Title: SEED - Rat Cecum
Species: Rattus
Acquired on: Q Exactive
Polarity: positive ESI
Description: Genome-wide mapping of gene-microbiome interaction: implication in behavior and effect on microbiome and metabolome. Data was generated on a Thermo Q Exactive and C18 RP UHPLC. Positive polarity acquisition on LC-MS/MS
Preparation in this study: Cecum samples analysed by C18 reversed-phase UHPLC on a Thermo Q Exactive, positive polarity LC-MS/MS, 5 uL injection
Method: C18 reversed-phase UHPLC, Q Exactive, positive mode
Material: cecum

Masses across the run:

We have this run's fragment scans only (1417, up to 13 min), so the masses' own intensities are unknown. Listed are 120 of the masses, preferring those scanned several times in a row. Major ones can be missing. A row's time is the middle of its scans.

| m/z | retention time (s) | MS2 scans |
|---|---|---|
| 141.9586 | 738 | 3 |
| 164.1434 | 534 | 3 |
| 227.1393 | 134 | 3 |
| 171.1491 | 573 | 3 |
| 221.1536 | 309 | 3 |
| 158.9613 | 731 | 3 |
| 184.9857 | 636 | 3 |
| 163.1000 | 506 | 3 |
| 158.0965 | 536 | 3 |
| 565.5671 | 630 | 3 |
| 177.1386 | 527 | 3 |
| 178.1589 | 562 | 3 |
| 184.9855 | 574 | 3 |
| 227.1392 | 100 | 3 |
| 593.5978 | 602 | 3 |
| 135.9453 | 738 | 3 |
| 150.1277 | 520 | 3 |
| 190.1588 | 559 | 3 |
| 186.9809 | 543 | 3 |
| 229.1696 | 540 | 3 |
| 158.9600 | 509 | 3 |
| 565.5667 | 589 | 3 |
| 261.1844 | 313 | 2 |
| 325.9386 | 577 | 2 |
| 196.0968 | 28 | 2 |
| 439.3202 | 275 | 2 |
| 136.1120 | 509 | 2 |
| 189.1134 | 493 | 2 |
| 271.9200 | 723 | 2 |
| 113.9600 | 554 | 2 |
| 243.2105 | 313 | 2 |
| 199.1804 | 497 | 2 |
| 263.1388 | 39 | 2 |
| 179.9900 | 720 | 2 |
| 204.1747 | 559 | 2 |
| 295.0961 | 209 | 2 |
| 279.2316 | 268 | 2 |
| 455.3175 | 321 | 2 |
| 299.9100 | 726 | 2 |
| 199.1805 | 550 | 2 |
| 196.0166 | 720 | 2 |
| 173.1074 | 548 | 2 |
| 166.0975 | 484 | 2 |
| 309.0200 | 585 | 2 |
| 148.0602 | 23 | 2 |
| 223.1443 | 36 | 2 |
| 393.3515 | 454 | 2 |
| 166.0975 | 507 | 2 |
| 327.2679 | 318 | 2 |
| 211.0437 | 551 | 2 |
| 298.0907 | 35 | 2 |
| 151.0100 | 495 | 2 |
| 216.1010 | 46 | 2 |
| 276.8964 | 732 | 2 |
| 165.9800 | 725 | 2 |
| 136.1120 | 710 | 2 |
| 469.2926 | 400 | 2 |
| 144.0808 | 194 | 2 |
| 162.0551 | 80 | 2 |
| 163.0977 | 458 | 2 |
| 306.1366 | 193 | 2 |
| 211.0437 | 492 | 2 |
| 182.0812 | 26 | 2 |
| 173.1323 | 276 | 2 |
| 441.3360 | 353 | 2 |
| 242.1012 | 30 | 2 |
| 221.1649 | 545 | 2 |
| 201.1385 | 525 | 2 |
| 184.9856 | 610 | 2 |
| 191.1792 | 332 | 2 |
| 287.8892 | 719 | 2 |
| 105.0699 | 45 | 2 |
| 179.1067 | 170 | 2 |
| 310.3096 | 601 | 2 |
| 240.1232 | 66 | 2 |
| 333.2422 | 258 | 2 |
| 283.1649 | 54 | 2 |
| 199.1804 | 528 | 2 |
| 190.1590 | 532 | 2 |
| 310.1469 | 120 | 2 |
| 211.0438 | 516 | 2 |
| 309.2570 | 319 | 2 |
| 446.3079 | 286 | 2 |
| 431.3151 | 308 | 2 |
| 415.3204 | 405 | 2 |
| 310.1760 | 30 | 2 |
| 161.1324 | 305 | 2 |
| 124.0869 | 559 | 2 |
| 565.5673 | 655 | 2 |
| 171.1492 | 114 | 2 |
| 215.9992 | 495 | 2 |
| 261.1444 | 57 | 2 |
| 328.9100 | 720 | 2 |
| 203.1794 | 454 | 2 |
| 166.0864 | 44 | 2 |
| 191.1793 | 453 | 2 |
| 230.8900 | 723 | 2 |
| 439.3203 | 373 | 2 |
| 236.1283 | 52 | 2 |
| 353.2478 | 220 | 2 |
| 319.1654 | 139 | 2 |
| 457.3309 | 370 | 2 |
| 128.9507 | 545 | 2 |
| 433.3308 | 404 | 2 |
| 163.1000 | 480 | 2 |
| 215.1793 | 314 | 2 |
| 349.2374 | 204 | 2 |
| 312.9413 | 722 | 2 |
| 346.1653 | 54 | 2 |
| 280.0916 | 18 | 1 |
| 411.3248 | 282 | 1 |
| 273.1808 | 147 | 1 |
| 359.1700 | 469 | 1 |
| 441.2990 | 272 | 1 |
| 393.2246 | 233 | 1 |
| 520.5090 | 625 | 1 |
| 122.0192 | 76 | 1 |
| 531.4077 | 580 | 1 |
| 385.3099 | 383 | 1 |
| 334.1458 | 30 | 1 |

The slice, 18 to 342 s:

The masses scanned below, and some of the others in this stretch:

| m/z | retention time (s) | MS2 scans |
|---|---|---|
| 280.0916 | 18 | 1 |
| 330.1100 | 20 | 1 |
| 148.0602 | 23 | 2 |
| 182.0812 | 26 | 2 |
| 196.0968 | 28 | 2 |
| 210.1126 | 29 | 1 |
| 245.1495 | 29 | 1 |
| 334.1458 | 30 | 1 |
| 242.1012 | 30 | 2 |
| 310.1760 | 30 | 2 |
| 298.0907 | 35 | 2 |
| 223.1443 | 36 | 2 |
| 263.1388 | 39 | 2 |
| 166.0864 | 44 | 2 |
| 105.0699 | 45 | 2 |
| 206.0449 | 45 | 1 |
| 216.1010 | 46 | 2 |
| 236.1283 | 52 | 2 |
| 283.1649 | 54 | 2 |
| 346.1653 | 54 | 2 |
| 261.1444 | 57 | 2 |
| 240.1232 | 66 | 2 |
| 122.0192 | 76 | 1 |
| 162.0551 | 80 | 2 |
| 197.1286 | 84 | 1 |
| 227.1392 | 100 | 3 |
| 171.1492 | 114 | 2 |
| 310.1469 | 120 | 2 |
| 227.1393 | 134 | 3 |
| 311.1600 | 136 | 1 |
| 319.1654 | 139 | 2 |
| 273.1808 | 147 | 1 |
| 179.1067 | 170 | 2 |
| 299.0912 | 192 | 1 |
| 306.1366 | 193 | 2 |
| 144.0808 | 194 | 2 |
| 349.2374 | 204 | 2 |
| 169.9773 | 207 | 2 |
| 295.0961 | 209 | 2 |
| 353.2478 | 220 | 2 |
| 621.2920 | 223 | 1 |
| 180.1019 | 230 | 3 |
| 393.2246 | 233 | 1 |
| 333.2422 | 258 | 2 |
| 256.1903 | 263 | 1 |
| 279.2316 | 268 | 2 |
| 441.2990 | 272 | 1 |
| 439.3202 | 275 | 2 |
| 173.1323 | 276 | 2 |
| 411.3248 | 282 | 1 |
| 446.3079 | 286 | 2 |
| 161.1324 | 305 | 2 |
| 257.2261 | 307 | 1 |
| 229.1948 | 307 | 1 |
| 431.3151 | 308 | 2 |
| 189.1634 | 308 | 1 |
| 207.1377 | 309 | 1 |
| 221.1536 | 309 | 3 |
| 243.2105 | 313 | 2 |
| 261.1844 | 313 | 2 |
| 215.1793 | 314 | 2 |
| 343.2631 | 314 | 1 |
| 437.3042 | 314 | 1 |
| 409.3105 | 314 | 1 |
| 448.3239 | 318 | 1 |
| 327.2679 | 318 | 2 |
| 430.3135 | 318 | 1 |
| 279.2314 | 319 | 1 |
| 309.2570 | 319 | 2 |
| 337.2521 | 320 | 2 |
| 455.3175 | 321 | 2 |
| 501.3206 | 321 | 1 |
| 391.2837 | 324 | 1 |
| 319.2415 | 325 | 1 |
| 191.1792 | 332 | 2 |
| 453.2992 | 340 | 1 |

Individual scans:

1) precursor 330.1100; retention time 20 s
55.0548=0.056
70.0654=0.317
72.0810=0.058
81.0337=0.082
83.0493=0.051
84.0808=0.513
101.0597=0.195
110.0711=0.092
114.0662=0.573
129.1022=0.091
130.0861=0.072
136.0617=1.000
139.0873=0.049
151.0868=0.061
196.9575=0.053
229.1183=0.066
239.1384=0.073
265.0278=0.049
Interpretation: Small ions: 151.0868 C8H11N2O+, 136.0617 C5H6N5+, 130.0861 C6H12NO2+, 129.1022 C6H13N2O+, 114.0662 C4H8N3O+, 110.0711 C5H8N3+, 101.0597 C5H9O2+, 84.0808 C5H10N+, 83.0493 C5H7O+, 81.0337 C5H5O+, 72.0810 C4H10N+, 70.0654 C4H8N+. Commonly read as 136.0617 (protonated adenine), 84.0808 (lysine or pipecolate immonium), 70.0654 (proline immonium), though other structures fit.

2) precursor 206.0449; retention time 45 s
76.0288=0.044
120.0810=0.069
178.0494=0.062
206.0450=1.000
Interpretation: Ion formula probably C10H8NO4+. A better scan would help confirm this.

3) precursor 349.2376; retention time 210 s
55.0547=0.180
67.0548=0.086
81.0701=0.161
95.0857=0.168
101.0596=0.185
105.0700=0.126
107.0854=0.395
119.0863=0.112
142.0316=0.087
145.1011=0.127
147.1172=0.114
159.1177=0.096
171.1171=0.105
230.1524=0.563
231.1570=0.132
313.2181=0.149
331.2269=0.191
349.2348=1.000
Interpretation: Losses from the precursor: H2O to 331.2269. Small ions: 171.1171 C13H15+, 147.1172 C11H15+, 145.1011 C11H13+, 107.0854 C8H11+, 105.0700 C8H9+, 101.0596 C5H9O2+, 95.0857 C7H11+, 81.0701 C6H9+, 67.0548 C5H7+, 55.0547 C4H7+.

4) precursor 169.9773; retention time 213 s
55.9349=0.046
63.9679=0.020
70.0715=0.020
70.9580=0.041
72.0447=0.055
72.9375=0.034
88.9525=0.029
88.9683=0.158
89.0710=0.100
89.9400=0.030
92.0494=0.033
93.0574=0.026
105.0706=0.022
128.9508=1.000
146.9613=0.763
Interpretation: Likely inorganic or metal-containing ion. (p = 0.80)

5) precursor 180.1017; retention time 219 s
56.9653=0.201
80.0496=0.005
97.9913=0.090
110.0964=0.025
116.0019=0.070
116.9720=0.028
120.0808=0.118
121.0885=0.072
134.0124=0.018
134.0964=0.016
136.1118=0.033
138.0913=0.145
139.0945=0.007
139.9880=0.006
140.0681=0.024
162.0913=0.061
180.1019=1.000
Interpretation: Ion formula C10H14NO2+; adduct and structure open. (p = 0.99).
Peak formulas, by exact mass:
- 110.0964 = C7H12N+ (loss of C3H2O2)
- 120.0808 = C8H10N+ (loss of C2H4O2)
- 121.0885 = C8H11N+•
- 134.0964 = C9H12N+ (loss of CH2O2)
- 136.1118 = C9H14N+ (loss of CO2)
- 138.0913 = C8H12NO+ (loss of C2H2O)
- 162.0913 = C10H12NO+ (loss of H2O)
- 180.1019 = precursor

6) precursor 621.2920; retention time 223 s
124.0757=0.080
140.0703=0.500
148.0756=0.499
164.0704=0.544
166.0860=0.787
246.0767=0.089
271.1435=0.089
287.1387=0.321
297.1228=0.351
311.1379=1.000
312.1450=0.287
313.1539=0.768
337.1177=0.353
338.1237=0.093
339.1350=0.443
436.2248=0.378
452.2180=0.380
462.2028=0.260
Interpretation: C33H41N4O8+; most likely C33H40N4O8 as [M+H]+. No structure assigned. (p = 0.96). Class: Tetrapyrroles and derivatives.
Peak formulas, by exact mass:
- 124.0757 = C7H10NO+
- 140.0703 = C7H10NO2+
- 148.0756 = C9H10NO+
- 164.0704 = C9H10NO2+
- 166.0860 = C9H12NO2+
- 246.0767 = C13H12NO4+
- 271.1435 = C16H19N2O2+
- 287.1387 = C16H19N2O3+
- 297.1228 = C17H17N2O3+
- 312.1450 = C15H22NO6+
- 313.1539 = C18H21N2O3+
- 337.1177 = C19H17N2O4+
- 339.1350 = C19H19N2O4+
- 452.2180 = C25H30N3O5+ (loss of C8H11NO3)
- 462.2028 = C26H28N3O5+ (loss of C7H13NO3)

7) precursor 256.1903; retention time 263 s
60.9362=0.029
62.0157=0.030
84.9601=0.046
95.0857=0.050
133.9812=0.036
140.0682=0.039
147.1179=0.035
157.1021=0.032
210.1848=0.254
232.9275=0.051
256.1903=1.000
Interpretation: Ion formula probably C14H26NO3+. (p = 0.85). Class: Carboxylic acids and derivatives.
Ranked candidates for C14H25NO3 [M+H]+:
- CCN(CC)C(=O)C1CCC(C)(C(=O)O)C1(C)C: 11%
- something else: 89%
Peak formulas, by exact mass:
- 95.0857 = C7H11+ (loss of C7H15NO3)
- 157.1021 = C12H13+
- 210.1848 = C13H24NO+ (loss of CH2O2)
- 256.1903 = precursor

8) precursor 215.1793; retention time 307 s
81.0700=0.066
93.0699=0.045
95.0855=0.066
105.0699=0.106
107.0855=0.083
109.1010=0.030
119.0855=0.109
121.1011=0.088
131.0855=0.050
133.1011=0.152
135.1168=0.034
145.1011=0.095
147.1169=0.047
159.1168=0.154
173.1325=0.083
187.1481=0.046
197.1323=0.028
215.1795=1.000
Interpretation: Ion formula C16H23+; adduct and structure open. (p = 1.00).
Peak formulas, by exact mass:
- 81.0700 = C6H9+ (loss of C10H14)
- 93.0699 = C7H9+ (loss of C9H14)
- 95.0855 = C7H11+ (loss of C9H12)
- 105.0699 = C8H9+ (loss of C8H14)
- 107.0855 = C8H11+ (loss of C8H12)
- 109.1010 = C8H13+ (loss of C8H10)
- 119.0855 = C9H11+ (loss of C7H12)
- 121.1011 = C9H13+ (loss of C7H10)
- 131.0855 = C10H11+ (loss of C6H12)
- 133.1011 = C10H13+ (loss of C6H10)
- 135.1168 = C10H15+ (loss of C6H8)
- 145.1011 = C11H13+ (loss of C5H10)
- 147.1169 = C11H15+ (loss of C5H8)
- 159.1168 = C12H15+ (loss of C4H8)
- 173.1325 = C13H17+ (loss of C3H6)
- 187.1481 = C14H19+ (loss of C2H4)
- 215.1795 = precursor

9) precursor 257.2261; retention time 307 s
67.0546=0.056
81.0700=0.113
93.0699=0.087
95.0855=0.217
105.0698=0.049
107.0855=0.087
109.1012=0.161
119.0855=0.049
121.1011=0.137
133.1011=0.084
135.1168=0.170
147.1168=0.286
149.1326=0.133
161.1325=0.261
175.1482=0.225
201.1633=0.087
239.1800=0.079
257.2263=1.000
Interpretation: Ion formula C19H29+; adduct and structure open. (p = 1.00). Class: Steroids and steroid derivatives.
Peak formulas, by exact mass:
- 67.0546 = C5H7+ (loss of C14H22)
- 81.0700 = C6H9+ (loss of C13H20)
- 93.0699 = C7H9+ (loss of C12H20)
- 95.0855 = C7H11+ (loss of C12H18)
- 105.0698 = C8H9+ (loss of C11H20)
- 107.0855 = C8H11+ (loss of C11H18)
- 109.1012 = C8H13+ (loss of C11H16)
- 119.0855 = C9H11+ (loss of C10H18)
- 121.1011 = C9H13+ (loss of C10H16)
- 133.1011 = C10H13+ (loss of C9H16)
- 135.1168 = C10H15+ (loss of C9H14)
- 147.1168 = C11H15+ (loss of C8H14)
- 149.1326 = C11H17+ (loss of C8H12)
- 161.1325 = C12H17+ (loss of C7H12)
- 175.1482 = C13H19+ (loss of C6H10)
- 201.1633 = C15H21+ (loss of C4H8)
- 257.2263 = precursor

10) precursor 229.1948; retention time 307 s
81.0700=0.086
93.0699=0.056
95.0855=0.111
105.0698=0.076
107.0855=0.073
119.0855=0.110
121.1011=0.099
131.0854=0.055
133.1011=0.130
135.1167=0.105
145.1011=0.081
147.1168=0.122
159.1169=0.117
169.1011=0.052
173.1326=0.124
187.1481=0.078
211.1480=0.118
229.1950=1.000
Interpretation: Ion formula C17H25+; adduct and structure open. (p = 0.99).
Peak formulas, by exact mass:
- 81.0700 = C6H9+ (loss of C11H16)
- 93.0699 = C7H9+ (loss of C10H16)
- 95.0855 = C7H11+ (loss of C10H14)
- 105.0698 = C8H9+ (loss of C9H16)
- 107.0855 = C8H11+ (loss of C9H14)
- 119.0855 = C9H11+ (loss of C8H14)
- 121.1011 = C9H13+ (loss of C8H12)
- 131.0854 = C10H11+ (loss of C7H14)
- 133.1011 = C10H13+ (loss of C7H12)
- 135.1167 = C10H15+ (loss of C7H10)
- 145.1011 = C11H13+ (loss of C6H12)
- 147.1168 = C11H15+ (loss of C6H10)
- 159.1169 = C12H15+ (loss of C5H10)
- 173.1326 = C13H17+ (loss of C4H8)
- 187.1481 = C14H19+ (loss of C3H6)
- 229.1950 = precursor

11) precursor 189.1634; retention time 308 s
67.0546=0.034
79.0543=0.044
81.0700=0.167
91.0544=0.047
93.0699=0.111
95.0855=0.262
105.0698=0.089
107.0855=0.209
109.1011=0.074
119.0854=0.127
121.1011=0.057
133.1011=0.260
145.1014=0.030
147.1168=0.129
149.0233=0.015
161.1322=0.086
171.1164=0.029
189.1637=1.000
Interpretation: Ion formula C14H21+; adduct and structure open. (p = 1.00).
Peak formulas, by exact mass:
- 67.0546 = C5H7+ (loss of C9H14)
- 79.0543 = C6H7+ (loss of C8H14)
- 81.0700 = C6H9+ (loss of C8H12)
- 91.0544 = C7H7+ (loss of C7H14)
- 93.0699 = C7H9+ (loss of C7H12)
- 95.0855 = C7H11+ (loss of C7H10)
- 105.0698 = C8H9+ (loss of C6H12)
- 107.0855 = C8H11+ (loss of C6H10)
- 109.1011 = C8H13+ (loss of C6H8)
- 119.0854 = C9H11+ (loss of C5H10)
- 121.1011 = C9H13+ (loss of C5H8)
- 133.1011 = C10H13+ (loss of C4H8)
- 145.1014 = C11H13+ (loss of C3H8)
- 147.1168 = C11H15+ (loss of C3H6)
- 161.1322 = C12H17+ (loss of C2H4)
- 189.1637 = precursor

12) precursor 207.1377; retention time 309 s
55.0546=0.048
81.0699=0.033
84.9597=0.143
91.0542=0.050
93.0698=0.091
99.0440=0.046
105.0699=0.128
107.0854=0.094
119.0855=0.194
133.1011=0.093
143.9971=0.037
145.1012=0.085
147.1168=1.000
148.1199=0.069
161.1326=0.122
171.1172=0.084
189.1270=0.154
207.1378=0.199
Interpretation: Ion formula C13H19O2+; adduct and structure open. (p = 1.00).
Peak formulas, by exact mass:
- 55.0546 = C4H7+ (loss of C9H12O2)
- 91.0542 = C7H7+ (loss of C6H12O2)
- 93.0698 = C7H9+ (loss of C6H10O2)
- 99.0440 = C5H7O2+ (loss of C8H12)
- 105.0699 = C8H9+ (loss of C5H10O2)
- 107.0854 = C8H11+ (loss of C5H8O2)
- 119.0855 = C9H11+ (loss of C4H8O2)
- 133.1011 = C10H13+ (loss of C3H6O2)
- 145.1012 = C11H13+ (loss of C2H6O2)
- 147.1168 = C11H15+ (loss of C2H4O2)
- 161.1326 = C12H17+ (loss of CH2O2)
- 171.1172 = C13H15+ (loss of 2 H2O)
- 189.1270 = C13H17O+ (loss of H2O)
- 207.1378 = precursor

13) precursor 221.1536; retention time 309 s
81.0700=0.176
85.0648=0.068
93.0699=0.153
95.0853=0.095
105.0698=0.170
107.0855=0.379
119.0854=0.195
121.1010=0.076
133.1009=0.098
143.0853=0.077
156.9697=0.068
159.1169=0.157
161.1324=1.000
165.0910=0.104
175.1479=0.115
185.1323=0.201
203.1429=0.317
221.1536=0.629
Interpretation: C14H21O2+; most likely C14H20O2 as [M+H]+. No structure assigned. (p = 0.86).
Peak formulas, by exact mass:
- 81.0700 = C6H9+ (loss of C8H12O2)
- 85.0648 = C5H9O+ (loss of C9H12O)
- 93.0699 = C7H9+ (loss of C7H12O2)
- 95.0853 = C7H11+ (loss of C7H10O2)
- 105.0698 = C8H9+ (loss of C6H12O2)
- 107.0855 = C8H11+ (loss of C6H10O2)
- 119.0854 = C9H11+ (loss of C5H10O2)
- 121.1010 = C9H13+ (loss of C5H8O2)
- 133.1009 = C10H13+ (loss of C4H8O2)
- 143.0853 = C11H11+
- 159.1169 = C12H15+ (loss of C2H6O2)
- 161.1324 = C12H17+ (loss of C2H4O2)
- 165.0910 = C10H13O2+ (loss of C4H8)
- 175.1479 = C13H19+ (loss of CH2O2)
- 185.1323 = C14H17+ (loss of 2 H2O)
- 203.1429 = C14H19O+ (loss of H2O)
- 221.1536 = precursor

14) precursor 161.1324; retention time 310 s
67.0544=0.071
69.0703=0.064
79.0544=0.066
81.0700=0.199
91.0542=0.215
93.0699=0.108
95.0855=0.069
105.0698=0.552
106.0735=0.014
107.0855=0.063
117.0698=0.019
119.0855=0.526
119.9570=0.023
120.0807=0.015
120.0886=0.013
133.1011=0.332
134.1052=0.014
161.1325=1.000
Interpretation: Ion formula C12H17+; adduct and structure open. (p = 0.99).
Peak formulas, by exact mass:
- 67.0544 = C5H7+ (loss of C7H10)
- 69.0703 = C5H9+ (loss of C7H8)
- 79.0544 = C6H7+ (loss of C6H10)
- 81.0700 = C6H9+ (loss of C6H8)
- 91.0542 = C7H7+ (loss of C5H10)
- 93.0699 = C7H9+ (loss of C5H8)
- 95.0855 = C7H11+ (loss of C5H6)
- 105.0698 = C8H9+ (loss of C4H8)
- 107.0855 = C8H11+ (loss of C4H6)
- 119.0855 = C9H11+ (loss of C3H6)
- 133.1011 = C10H13+ (loss of C2H4)
- 161.1325 = precursor

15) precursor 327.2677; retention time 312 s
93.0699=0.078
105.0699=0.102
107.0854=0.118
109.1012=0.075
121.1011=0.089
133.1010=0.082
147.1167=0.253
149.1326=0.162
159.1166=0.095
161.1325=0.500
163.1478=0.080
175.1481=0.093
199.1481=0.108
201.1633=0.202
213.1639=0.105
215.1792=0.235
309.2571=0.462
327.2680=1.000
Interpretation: Ion formula C23H35O+; adduct and structure open. (p = 1.00). Class: Steroids and steroid derivatives.
Ranked candidates for C23H34O [M+H]+:
- C=C1C=CCC23CCC4C(CCC5CC(O)CCC54C)C2CCC13: 7%
- C#CC(C)C1CCC2C3CC=C4CC(O)CCC4(C)C3CCC12C: 6%
- CC1CC(O)CC2CCC3=C4CCC5CCCCC5C4=CCC3C12: 3%
- something else: 84%
Peak formulas, by exact mass:
- 93.0699 = C7H9+
- 105.0699 = C8H9+
- 107.0854 = C8H11+
- 109.1012 = C8H13+
- 121.1011 = C9H13+
- 133.1010 = C10H13+ (loss of C13H22O)
- 147.1167 = C11H15+ (loss of C12H20O)
- 149.1326 = C11H17+ (loss of C12H18O)
- 159.1166 = C12H15+ (loss of C11H20O)
- 161.1325 = C12H17+ (loss of C11H18O)
- 163.1478 = C12H19+ (loss of C11H16O)
- 175.1481 = C13H19+ (loss of C10H16O)
- 199.1481 = C15H19+ (loss of C8H16O)
- 201.1633 = C15H21+ (loss of C8H14O)
- 213.1639 = C16H21+ (loss of C7H14O)
- 215.1792 = C16H23+ (loss of C7H12O)
- 309.2571 = C23H33+ (loss of H2O)
- 327.2680 = precursor

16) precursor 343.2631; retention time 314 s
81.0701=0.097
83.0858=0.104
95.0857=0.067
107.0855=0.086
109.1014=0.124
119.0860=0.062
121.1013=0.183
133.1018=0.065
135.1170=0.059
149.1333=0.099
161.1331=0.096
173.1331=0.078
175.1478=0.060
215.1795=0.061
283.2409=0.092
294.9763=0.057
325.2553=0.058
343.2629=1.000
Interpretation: Ion formula C23H35O2+; adduct and structure open. (p = 0.99).
Ranked candidates for C23H34O2 [M+H]+:
- C=CC1=CCC2C3CCC4CC(OC(C)=O)CCC4(C)C3CCC12C: 22%
- something else: 78%
Peak formulas, by exact mass:
- 81.0701 = C6H9+
- 83.0858 = C6H11+
- 95.0857 = C7H11+
- 107.0855 = C8H11+
- 109.1014 = C8H13+
- 119.0860 = C9H11+
- 121.1013 = C9H13+
- 133.1018 = C10H13+
- 135.1170 = C10H15+
- 149.1333 = C11H17+ (loss of C12H18O2)
- 161.1331 = C12H17+ (loss of C11H18O2)
- 173.1331 = C13H17+ (loss of C10H18O2)
- 175.1478 = C13H19+ (loss of C10H16O2)
- 215.1795 = C16H23+ (loss of C7H12O2)
- 343.2629 = precursor

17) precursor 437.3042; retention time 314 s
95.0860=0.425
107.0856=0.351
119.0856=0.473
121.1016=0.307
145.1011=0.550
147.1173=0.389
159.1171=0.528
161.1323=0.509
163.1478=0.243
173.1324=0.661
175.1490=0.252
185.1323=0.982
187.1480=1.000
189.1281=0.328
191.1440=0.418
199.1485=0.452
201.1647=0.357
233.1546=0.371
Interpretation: Ion formula C29H41O3+; adduct and structure open. (p = 1.00).
Peak formulas, by exact mass:
- 95.0860 = C7H11+
- 107.0856 = C8H11+
- 119.0856 = C9H11+
- 121.1016 = C9H13+
- 145.1011 = C11H13+
- 147.1173 = C11H15+
- 159.1171 = C12H15+
- 161.1323 = C12H17+
- 163.1478 = C12H19+
- 173.1324 = C13H17+
- 175.1490 = C13H19+
- 185.1323 = C14H17+
- 187.1480 = C14H19+
- 189.1281 = C13H17O+
- 191.1440 = C13H19O+
- 199.1485 = C15H19+
- 201.1647 = C15H21+
- 233.1546 = C15H21O2+

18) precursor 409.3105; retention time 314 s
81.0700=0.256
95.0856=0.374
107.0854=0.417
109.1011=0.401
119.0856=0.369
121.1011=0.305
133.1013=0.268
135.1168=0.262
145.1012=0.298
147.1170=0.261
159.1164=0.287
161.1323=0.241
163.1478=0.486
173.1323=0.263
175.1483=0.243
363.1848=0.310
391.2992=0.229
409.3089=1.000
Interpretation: Ion formula probably C28H41O2+. (p = 0.78).
Peak formulas, by exact mass:
- 81.0700 = C6H9+
- 95.0856 = C7H11+
- 107.0854 = C8H11+
- 109.1011 = C8H13+
- 119.0856 = C9H11+
- 121.1011 = C9H13+
- 133.1013 = C10H13+
- 135.1168 = C10H15+
- 145.1012 = C11H13+
- 147.1170 = C11H15+
- 159.1164 = C12H15+
- 161.1323 = C12H17+
- 163.1478 = C12H19+
- 173.1323 = C13H17+
- 175.1483 = C13H19+
- 391.2992 = C28H39O+ (loss of H2O)
- 409.3089 = precursor

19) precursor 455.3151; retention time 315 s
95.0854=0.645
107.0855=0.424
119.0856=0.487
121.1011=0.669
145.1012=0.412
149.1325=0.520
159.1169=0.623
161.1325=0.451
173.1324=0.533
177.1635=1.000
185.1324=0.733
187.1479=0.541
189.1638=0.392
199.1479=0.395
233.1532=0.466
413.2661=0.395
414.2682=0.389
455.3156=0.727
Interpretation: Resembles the [M+H-H2O]+ spectrum of Asiatic Acid (CC1CCC2(C(=O)O)CCC3(C)C(=CCC4C5(C)CC(O)C(O)C(C)(CO)C5CCC43C)C2C1C, m/z 471.3469); the precursor differs by -CH4. Ion formula C29H43O4+. The formula is firmer than the structure.
Peak formulas, by exact mass:
- 95.0854 = C7H11+
- 107.0855 = C8H11+
- 119.0856 = C9H11+
- 121.1011 = C9H13+
- 145.1012 = C11H13+
- 149.1325 = C11H17+
- 159.1169 = C12H15+
- 161.1325 = C12H17+
- 173.1324 = C13H17+
- 177.1635 = C13H21+
- 185.1324 = C14H17+
- 187.1479 = C14H19+
- 189.1638 = C14H21+
- 199.1479 = C15H19+
- 455.3156 = precursor

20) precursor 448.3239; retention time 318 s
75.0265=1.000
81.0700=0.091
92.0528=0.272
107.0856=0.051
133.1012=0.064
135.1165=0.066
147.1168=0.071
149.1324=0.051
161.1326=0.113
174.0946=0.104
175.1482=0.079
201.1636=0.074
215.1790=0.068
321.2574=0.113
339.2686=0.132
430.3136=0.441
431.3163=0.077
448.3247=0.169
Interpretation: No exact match. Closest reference: Met-CDCA, CSCCC(NC(=O)CCC(C)C1CCC2C3C(O)CC4CC(O)CCC4(C)C3CCC12C)C(=O)O ([M+H-H2O]+ 506.3299), shifted by -58.0055 (-C2H2O2). That gives C27H46NO2S+. The formula is firmer than the structure.
Peak formulas, by exact mass:
- 75.0265 = C3H7S+
- 81.0700 = C6H9+
- 92.0528 = C3H10NS+
- 107.0856 = C8H11+
- 133.1012 = C10H13+
- 135.1165 = C10H15+
- 147.1168 = C11H15+
- 149.1324 = C11H17+
- 161.1326 = C12H17+
- 174.0946 = C8H16NOS+
- 175.1482 = C13H19+
- 201.1636 = C15H21+
- 215.1790 = C16H23+
- 321.2574 = C24H33+
- 339.2686 = C24H35O+
- 430.3136 = C27H44NOS+ (loss of H2O)
- 448.3247 = precursor

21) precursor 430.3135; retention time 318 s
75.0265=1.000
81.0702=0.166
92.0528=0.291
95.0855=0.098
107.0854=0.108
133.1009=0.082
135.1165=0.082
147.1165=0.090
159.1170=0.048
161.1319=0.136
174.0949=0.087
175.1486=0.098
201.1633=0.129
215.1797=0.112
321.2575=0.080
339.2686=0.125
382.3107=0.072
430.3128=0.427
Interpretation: Ion formula probably C27H44NOS+. (p = 0.81).
Peak formulas, by exact mass:
- 75.0265 = C3H7S+
- 81.0702 = C6H9+
- 92.0528 = C3H10NS+
- 95.0855 = C7H11+
- 107.0854 = C8H11+
- 133.1009 = C10H13+
- 135.1165 = C10H15+
- 147.1165 = C11H15+
- 159.1170 = C12H15+
- 161.1319 = C12H17+
- 174.0949 = C8H16NOS+
- 175.1486 = C13H19+
- 201.1633 = C15H21+
- 215.1797 = C16H23+
- 321.2575 = C24H33+
- 339.2686 = C24H35O+ (loss of C3H9NS)
- 382.3107 = C26H40NO+ (loss of CH4S)
- 430.3128 = precursor

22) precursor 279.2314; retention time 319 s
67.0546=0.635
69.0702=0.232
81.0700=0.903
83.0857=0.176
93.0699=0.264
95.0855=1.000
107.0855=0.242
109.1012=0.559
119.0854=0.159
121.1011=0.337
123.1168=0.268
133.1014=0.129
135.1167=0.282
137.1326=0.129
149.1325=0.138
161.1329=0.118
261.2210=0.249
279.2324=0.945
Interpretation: Ion formula C18H31O2+; adduct and structure open. (p = 1.00). Class: Fatty Acyls.
Peak formulas, by exact mass:
- 67.0546 = C5H7+
- 69.0702 = C5H9+
- 81.0700 = C6H9+ (loss of C12H22O2)
- 83.0857 = C6H11+ (loss of C12H20O2)
- 93.0699 = C7H9+ (loss of C11H22O2)
- 95.0855 = C7H11+ (loss of C11H20O2)
- 107.0855 = C8H11+ (loss of C10H20O2)
- 109.1012 = C8H13+ (loss of C10H18O2)
- 119.0854 = C9H11+ (loss of C9H20O2)
- 121.1011 = C9H13+ (loss of C9H18O2)
- 123.1168 = C9H15+ (loss of C9H16O2)
- 133.1014 = C10H13+ (loss of C8H18O2)
- 135.1167 = C10H15+ (loss of C8H16O2)
- 137.1326 = C10H17+ (loss of C8H14O2)
- 149.1325 = C11H17+ (loss of C7H14O2)
- 161.1329 = C12H17+ (loss of C6H14O2)
- 261.2210 = C18H29O+ (loss of H2O)
- 279.2324 = precursor

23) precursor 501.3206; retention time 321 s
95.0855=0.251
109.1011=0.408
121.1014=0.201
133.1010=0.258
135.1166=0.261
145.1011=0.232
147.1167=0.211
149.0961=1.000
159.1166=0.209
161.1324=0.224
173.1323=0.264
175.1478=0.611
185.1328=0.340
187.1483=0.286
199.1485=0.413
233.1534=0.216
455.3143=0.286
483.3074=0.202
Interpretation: C30H45O6+; most likely C30H44O6 as [M+H]+. No structure assigned. (p = 0.95). Class: Prenol lipids.
Ranked candidates for C30H44O6 [M+H]+:
- Diospyric acid a, C=C1CCC2(C(=O)O)CCC3(C)C(=CCC4C5(C)CCC(O)C(C)(C(=O)O)C5CCC43C)C2C1(C)O: 8%
- CC1=C(C)C2C3=CCC4C5(C)CC(O)C(O)C(C)(C(=O)O)C5CCC4(C)C3(C)CCC2C(C(=O)O)C1: 4%
- CC1CC(=O)C2(C)CCC3(C)C(=C(O)C(=O)C4C5(C)CCC(O)C(C)(C(=O)O)C5CCC43C)C2C1C: 4%
- CC1(C)C=C2C3=CCC4C5(C)CC(O)C(O)C(C)(C(=O)O)C5CCC4(C)C3(C)CCC2(C(=O)O)CC1: 3%
- something else: 81%
Peak formulas, by exact mass:
- 95.0855 = C7H11+
- 109.1011 = C8H13+
- 121.1014 = C9H13+
- 133.1010 = C10H13+
- 135.1166 = C10H15+
- 145.1011 = C11H13+
- 147.1167 = C11H15+
- 149.0961 = C10H13O+
- 159.1166 = C12H15+
- 161.1324 = C12H17+
- 173.1323 = C13H17+
- 175.1478 = C13H19+
- 185.1328 = C14H17+
- 187.1483 = C14H19+
- 199.1485 = C15H19+
- 233.1534 = C15H21O2+
- 455.3143 = C29H43O4+ (loss of CH2O2)

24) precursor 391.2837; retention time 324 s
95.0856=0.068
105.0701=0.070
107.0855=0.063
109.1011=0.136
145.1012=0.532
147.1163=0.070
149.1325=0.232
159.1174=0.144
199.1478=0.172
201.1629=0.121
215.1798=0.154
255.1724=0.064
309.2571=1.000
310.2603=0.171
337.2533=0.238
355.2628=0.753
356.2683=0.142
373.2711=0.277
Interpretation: [M+H]+, C24H38O4, CC(CCC(=O)O)C1CCC2C3CCC4CC(O)CCC4(C)C3CC(=O)C12C, 12-Ketolithocholic acid [level 2] A positional isomer or stereoisomer could give the same spectrum. Belongs to Lipids and lipid-like molecules > Steroids and steroid derivatives.
Peak formulas, by exact mass:
- 95.0856 = C7H11+
- 105.0701 = C8H9+
- 107.0855 = C8H11+
- 109.1011 = C8H13+
- 145.1012 = C11H13+
- 147.1163 = C11H15+
- 149.1325 = C11H17+
- 159.1174 = C12H15+
- 199.1478 = C15H19+ (loss of C9H20O4)
- 201.1629 = C15H21+ (loss of C9H18O4)
- 215.1798 = C16H23+ (loss of C8H16O4)
- 309.2571 = C23H33+
- 337.2533 = C24H33O+ (loss of 3 H2O)
- 355.2628 = C24H35O2+ (loss of 2 H2O)

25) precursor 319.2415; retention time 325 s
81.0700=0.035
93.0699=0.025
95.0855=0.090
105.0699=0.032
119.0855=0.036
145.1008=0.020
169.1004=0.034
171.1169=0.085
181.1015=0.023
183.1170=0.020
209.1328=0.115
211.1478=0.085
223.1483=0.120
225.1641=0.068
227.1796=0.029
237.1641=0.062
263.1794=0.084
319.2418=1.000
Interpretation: Ion formula C24H31+; adduct and structure open. (p = 0.90).
Peak formulas, by exact mass:
- 81.0700 = C6H9+
- 93.0699 = C7H9+
- 95.0855 = C7H11+
- 105.0699 = C8H9+
- 119.0855 = C9H11+
- 145.1008 = C11H13+ (loss of C13H18)
- 169.1004 = C13H13+ (loss of C11H18)
- 171.1169 = C13H15+ (loss of C11H16)
- 181.1015 = C14H13+ (loss of C10H18)
- 183.1170 = C14H15+ (loss of C10H16)
- 209.1328 = C16H17+ (loss of C8H14)
- 211.1478 = C16H19+ (loss of C8H12)
- 223.1483 = C17H19+ (loss of C7H12)
- 225.1641 = C17H21+ (loss of C7H10)
- 227.1796 = C17H23+ (loss of C7H8)
- 237.1641 = C18H21+ (loss of C6H10)
- 263.1794 = C20H23+ (loss of C4H8)
- 319.2418 = precursor

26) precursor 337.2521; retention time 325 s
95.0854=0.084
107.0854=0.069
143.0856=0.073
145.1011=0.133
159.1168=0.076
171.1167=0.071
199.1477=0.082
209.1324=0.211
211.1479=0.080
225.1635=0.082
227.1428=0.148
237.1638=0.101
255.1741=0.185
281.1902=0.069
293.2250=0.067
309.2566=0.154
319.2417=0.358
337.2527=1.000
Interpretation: Ion formula C24H33O+; adduct and structure open. (p = 0.90).
Peak formulas, by exact mass:
- 95.0854 = C7H11+
- 107.0854 = C8H11+
- 143.0856 = C11H11+ (loss of C13H22O)
- 145.1011 = C11H13+ (loss of C13H20O)
- 159.1168 = C12H15+ (loss of C12H18O)
- 171.1167 = C13H15+ (loss of C11H18O)
- 199.1477 = C15H19+ (loss of C9H14O)
- 209.1324 = C16H17+ (loss of C8H16O)
- 211.1479 = C16H19+ (loss of C8H14O)
- 225.1635 = C17H21+ (loss of C7H12O)
- 227.1428 = C16H19O+ (loss of C8H14)
- 237.1638 = C18H21+ (loss of C6H12O)
- 255.1741 = C18H23O+ (loss of C6H10)
- 281.1902 = C20H25O+ (loss of C4H8)
- 319.2417 = C24H31+ (loss of H2O)
- 337.2527 = precursor

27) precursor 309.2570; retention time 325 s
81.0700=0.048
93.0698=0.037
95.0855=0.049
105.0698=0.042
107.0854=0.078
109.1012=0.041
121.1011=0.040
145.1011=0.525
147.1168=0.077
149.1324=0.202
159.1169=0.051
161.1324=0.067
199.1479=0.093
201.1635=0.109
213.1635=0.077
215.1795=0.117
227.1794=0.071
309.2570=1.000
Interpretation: Ion formula C23H33+; adduct and structure open. May be an in-source fragment. (p = 0.98).
Peak formulas, by exact mass:
- 81.0700 = C6H9+
- 93.0698 = C7H9+
- 95.0855 = C7H11+
- 105.0698 = C8H9+
- 107.0854 = C8H11+
- 109.1012 = C8H13+
- 121.1011 = C9H13+ (loss of C14H20)
- 145.1011 = C11H13+ (loss of C12H20)
- 147.1168 = C11H15+ (loss of C12H18)
- 149.1324 = C11H17+ (loss of C12H16)
- 159.1169 = C12H15+ (loss of C11H18)
- 161.1324 = C12H17+ (loss of C11H16)
- 199.1479 = C15H19+ (loss of C8H14)
- 201.1635 = C15H21+ (loss of C8H12)
- 213.1635 = C16H21+ (loss of C7H12)
- 215.1795 = C16H23+ (loss of C7H10)
- 227.1794 = C17H23+ (loss of C6H10)
- 309.2570 = precursor

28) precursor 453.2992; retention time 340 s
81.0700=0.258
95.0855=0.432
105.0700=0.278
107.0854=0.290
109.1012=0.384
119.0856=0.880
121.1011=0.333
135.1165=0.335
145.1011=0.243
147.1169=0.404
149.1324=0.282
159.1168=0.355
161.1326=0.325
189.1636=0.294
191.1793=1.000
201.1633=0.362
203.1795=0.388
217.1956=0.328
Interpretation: Ion formula probably C29H41O4+. (p = 0.50).
Peak formulas, by exact mass:
- 81.0700 = C6H9+
- 95.0855 = C7H11+
- 105.0700 = C8H9+
- 107.0854 = C8H11+
- 109.1012 = C8H13+
- 119.0856 = C9H11+
- 121.1011 = C9H13+
- 135.1165 = C10H15+
- 145.1011 = C11H13+
- 147.1169 = C11H15+
- 149.1324 = C11H17+
- 159.1168 = C12H15+
- 161.1326 = C12H17+
- 189.1636 = C14H21+
- 191.1793 = C14H23+
- 201.1633 = C15H21+
- 203.1795 = C15H23+
- 217.1956 = C16H25+

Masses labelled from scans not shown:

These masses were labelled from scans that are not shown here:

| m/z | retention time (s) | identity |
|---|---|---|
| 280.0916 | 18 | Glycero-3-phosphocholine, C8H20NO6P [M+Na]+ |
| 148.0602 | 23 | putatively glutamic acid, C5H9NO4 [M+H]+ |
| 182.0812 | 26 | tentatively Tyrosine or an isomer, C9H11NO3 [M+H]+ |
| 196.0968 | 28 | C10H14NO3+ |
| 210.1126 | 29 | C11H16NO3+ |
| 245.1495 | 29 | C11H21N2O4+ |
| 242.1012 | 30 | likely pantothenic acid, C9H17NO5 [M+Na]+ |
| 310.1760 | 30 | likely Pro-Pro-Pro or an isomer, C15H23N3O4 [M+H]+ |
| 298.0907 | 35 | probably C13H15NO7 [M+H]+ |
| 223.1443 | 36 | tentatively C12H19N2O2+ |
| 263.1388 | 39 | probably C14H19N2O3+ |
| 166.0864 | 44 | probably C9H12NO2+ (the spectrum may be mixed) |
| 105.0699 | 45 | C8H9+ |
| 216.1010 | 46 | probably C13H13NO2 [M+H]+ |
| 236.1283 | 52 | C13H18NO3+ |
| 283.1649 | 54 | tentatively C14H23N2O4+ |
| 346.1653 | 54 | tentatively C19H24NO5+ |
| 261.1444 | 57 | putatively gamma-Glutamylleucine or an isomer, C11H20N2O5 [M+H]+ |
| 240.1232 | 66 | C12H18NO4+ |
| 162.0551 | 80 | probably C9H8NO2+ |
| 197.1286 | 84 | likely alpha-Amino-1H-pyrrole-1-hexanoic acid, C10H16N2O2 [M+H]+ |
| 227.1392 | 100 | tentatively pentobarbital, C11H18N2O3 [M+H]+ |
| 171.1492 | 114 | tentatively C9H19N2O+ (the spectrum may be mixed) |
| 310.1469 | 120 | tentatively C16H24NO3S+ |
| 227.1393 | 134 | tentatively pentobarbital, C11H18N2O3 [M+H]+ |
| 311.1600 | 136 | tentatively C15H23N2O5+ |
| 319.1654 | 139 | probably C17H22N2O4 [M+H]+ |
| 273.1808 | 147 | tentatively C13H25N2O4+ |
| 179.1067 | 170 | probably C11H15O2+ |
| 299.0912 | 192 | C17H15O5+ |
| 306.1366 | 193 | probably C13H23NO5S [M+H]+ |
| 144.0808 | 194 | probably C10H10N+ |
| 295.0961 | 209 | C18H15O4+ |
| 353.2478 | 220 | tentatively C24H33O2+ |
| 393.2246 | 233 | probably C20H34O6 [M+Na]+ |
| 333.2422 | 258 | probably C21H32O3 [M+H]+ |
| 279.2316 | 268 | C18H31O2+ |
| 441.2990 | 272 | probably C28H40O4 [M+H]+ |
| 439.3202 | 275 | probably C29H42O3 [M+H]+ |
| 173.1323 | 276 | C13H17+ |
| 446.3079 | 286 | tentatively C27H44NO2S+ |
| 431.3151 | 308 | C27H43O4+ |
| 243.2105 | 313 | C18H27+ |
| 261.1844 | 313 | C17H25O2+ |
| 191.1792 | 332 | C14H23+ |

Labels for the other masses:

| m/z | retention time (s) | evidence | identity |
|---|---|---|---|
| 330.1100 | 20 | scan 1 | unassigned |
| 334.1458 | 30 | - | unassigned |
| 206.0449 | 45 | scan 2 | tentatively C10H8NO4+ |
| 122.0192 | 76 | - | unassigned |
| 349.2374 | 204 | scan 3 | unassigned |
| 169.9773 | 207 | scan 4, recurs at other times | probably an inorganic or metal-containing ion (perhaps background, or a peak's tail) |
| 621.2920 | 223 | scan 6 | probably C33H40N4O8 [M+H]+ |
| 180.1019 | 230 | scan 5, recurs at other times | C10H14NO2+ (perhaps background, or a peak's tail) |
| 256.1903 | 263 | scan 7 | tentatively C14H26NO3+ |
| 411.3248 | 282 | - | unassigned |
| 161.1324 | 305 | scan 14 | C12H17+ |
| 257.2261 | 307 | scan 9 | C19H29+ |
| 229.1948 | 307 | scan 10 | C17H25+ |
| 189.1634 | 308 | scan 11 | C14H21+ |
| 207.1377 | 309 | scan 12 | C13H19O2+ |
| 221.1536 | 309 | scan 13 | probably C14H20O2 [M+H]+ |
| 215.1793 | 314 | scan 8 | C16H23+ |
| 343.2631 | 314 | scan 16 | C23H35O2+ |
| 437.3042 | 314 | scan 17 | C29H41O3+ |
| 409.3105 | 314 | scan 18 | tentatively C28H41O2+ |
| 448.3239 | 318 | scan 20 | C27H46NO2S+ |
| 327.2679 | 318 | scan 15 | C23H35O+ |
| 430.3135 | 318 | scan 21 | tentatively C27H44NOS+ |
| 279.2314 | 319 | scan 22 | C18H31O2+ |
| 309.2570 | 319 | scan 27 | probably C23H33+ |
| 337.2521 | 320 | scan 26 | C24H33O+ |
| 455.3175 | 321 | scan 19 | C29H43O4+ |
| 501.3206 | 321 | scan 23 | probably C30H44O6 [M+H]+ |
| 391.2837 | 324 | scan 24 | putatively 12-Ketolithocholic acid, C24H38O4 [M+H]+ |
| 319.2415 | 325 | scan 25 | C24H31+ |
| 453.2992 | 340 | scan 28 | tentatively C29H41O4+ |